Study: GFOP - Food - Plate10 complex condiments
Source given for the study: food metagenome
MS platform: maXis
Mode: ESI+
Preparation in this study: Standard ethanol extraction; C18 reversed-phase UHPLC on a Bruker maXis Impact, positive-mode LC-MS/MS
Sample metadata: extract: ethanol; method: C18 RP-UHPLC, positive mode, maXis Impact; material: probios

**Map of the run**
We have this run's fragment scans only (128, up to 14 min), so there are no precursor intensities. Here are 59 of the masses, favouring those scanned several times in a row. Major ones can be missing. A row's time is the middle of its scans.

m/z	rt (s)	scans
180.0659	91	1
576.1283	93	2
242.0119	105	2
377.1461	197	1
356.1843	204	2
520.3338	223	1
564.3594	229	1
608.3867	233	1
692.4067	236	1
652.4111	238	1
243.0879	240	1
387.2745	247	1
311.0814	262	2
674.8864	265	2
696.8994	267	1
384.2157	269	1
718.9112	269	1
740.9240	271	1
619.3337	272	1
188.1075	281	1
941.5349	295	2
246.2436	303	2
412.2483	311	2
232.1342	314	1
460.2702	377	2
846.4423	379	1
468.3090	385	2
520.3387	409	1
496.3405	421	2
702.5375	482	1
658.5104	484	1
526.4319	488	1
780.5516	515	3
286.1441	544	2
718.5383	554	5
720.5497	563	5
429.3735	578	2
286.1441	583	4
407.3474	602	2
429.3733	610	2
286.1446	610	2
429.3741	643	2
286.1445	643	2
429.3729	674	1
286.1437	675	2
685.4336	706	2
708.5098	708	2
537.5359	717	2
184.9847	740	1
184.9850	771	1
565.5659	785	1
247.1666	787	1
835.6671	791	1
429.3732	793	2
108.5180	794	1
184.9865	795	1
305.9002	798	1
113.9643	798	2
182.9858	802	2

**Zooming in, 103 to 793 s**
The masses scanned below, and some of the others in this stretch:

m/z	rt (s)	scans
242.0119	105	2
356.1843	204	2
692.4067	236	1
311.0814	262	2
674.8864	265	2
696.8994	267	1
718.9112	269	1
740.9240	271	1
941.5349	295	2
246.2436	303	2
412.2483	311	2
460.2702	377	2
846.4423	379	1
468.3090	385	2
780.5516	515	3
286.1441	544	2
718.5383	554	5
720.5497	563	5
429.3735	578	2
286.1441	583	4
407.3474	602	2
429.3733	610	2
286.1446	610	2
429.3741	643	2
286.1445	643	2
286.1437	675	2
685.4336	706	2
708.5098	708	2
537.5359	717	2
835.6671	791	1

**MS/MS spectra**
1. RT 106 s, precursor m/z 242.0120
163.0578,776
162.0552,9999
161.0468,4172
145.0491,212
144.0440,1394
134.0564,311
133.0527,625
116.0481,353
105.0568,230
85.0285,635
Precursor loses SO3 to 162.0552. Ion formula probably C9H8NO5S+. The call may need more than this one scan.

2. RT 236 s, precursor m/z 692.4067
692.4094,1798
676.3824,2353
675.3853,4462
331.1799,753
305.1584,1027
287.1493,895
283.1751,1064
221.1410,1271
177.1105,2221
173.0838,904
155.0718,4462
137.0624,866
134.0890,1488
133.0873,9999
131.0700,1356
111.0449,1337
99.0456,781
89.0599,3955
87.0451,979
Small ions: 111.0449 C6H7O2+, 89.0599 C4H9O2+, 87.0451 C4H7O2+. Possible markers: 89.0599 (polyethylene glycol unit).

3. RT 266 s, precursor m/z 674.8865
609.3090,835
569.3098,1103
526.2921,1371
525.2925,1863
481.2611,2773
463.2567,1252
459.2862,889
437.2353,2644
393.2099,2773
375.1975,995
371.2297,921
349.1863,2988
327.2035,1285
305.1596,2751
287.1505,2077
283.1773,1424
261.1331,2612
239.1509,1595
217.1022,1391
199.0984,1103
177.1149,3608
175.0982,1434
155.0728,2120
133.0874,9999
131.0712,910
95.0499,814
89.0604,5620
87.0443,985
Small ions: 131.0712 C6H11O3+, 95.0499 C6H7O+, 89.0604 C4H9O2+, 87.0443 C4H7O2+. Possible markers: 89.0604 (polyethylene glycol unit).

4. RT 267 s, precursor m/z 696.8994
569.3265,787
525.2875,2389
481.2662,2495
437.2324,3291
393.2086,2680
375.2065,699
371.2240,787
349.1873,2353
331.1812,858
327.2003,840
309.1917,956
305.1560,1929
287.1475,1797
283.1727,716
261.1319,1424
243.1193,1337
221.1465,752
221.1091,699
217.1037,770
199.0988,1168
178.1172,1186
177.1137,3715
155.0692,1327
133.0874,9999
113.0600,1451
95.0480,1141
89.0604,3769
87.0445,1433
Small ions: 113.0600 C6H9O2+, 89.0604 C4H9O2+, 87.0445 C4H7O2+. Possible markers: 89.0604 (polyethylene glycol unit).

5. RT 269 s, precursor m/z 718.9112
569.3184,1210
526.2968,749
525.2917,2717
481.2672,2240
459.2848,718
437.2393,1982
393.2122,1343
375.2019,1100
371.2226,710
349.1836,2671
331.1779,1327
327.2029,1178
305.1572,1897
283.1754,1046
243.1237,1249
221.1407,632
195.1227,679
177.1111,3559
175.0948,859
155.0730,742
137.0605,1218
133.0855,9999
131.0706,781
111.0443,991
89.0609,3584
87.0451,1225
Small ions: 137.0605 C8H9O2+, 131.0706 C6H11O3+, 111.0443 C6H7O2+, 87.0451 C4H7O2+.

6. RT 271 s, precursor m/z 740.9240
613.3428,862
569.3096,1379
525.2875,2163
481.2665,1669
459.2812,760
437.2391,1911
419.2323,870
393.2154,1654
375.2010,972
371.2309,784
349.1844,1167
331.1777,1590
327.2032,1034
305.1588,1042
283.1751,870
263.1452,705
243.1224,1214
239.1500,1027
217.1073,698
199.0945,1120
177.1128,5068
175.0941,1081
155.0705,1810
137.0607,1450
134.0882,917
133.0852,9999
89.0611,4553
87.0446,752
Small ions: 155.0705 C8H11O3+, 137.0607 C8H9O2+, 87.0446 C4H7O2+.

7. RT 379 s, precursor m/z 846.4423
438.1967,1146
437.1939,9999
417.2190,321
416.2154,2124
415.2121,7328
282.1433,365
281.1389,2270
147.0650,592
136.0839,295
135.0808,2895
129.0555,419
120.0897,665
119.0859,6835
Small ions: 135.0808 C9H11O+, 119.0859 C9H11+.

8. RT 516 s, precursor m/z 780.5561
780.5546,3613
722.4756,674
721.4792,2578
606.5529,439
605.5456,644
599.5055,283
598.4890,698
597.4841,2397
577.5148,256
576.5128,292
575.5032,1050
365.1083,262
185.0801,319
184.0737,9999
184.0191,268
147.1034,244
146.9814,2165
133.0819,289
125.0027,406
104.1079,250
Ion formula probably C42H80NNaO8P+. Class: Glycerophospholipids.

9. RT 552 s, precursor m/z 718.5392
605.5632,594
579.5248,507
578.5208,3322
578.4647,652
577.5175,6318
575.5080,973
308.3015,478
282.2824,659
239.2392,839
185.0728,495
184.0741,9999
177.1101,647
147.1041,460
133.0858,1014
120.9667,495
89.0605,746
Ion formula C39H77NO8P+; adduct and structure open. Class: Glycerophospholipids.

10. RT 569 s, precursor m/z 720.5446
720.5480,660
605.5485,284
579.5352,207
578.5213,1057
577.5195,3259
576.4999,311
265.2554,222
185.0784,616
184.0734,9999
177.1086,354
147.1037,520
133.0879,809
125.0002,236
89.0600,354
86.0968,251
Tentatively the lipid PE 34:1 (C39H76NO8P, [M+H]+). What was isolated is the M+2 isotope of that ion.

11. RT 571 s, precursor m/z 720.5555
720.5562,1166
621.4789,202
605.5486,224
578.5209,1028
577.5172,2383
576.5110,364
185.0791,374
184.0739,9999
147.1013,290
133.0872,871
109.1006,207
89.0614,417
[M+H]+ of PC 31:0, C39H78NO8P (rule-based lipid annotation).

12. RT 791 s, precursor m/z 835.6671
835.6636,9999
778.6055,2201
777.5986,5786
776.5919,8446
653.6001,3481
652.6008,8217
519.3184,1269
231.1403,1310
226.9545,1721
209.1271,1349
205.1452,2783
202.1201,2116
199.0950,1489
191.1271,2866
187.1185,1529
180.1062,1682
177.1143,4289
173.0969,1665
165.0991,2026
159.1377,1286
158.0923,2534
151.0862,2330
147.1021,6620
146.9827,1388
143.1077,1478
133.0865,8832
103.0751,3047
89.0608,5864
Small ions: 158.0923 C6H12N3O2+, 147.1021 C7H15O3+, 143.1077 C8H15O2+, 133.0865 C6H13O3+. Possible markers: 133.0865 (polyethylene glycol unit).

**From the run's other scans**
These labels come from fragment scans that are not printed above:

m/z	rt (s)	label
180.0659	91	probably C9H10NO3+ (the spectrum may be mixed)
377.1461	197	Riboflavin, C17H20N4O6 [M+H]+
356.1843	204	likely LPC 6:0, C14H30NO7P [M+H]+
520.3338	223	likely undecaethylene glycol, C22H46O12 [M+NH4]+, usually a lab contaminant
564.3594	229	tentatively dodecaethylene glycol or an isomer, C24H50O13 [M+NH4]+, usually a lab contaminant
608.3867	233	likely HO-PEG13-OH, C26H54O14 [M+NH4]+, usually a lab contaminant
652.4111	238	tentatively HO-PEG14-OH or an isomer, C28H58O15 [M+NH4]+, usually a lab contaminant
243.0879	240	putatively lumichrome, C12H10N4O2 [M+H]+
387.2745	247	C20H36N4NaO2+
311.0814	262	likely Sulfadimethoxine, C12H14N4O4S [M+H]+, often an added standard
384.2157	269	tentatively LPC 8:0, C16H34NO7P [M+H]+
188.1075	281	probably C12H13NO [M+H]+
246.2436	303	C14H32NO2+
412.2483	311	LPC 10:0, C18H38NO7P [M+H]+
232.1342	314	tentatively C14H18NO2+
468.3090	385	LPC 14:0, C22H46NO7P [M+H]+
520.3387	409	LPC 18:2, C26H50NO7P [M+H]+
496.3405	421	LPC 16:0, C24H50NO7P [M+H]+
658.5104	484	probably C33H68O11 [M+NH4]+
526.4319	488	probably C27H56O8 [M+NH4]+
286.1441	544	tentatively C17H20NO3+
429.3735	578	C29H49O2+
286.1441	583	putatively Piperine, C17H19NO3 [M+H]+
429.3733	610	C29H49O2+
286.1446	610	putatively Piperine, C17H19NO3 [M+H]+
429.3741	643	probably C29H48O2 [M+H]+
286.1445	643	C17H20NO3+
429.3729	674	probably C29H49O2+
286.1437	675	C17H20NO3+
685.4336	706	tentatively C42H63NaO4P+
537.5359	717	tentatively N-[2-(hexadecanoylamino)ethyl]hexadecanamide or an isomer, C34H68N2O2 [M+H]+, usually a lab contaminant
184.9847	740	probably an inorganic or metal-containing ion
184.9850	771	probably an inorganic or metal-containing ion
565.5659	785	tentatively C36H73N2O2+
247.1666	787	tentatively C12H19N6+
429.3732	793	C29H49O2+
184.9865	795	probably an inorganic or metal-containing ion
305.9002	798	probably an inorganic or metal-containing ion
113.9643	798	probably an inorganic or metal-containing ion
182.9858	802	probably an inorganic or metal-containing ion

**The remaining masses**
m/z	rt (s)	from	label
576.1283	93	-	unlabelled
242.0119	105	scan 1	tentatively C9H8NO5S+
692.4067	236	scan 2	unlabelled
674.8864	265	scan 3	unlabelled
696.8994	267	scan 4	unlabelled
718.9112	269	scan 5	unlabelled
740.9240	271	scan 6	unlabelled
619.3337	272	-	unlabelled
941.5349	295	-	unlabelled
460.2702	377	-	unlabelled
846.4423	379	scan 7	unlabelled
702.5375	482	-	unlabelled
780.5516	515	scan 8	tentatively C42H80NNaO8P+
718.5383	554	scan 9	C39H77NO8P+
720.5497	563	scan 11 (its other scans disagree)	PC 31:0, C39H78NO8P [M+H]+
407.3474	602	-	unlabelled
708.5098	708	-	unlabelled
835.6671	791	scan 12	unlabelled
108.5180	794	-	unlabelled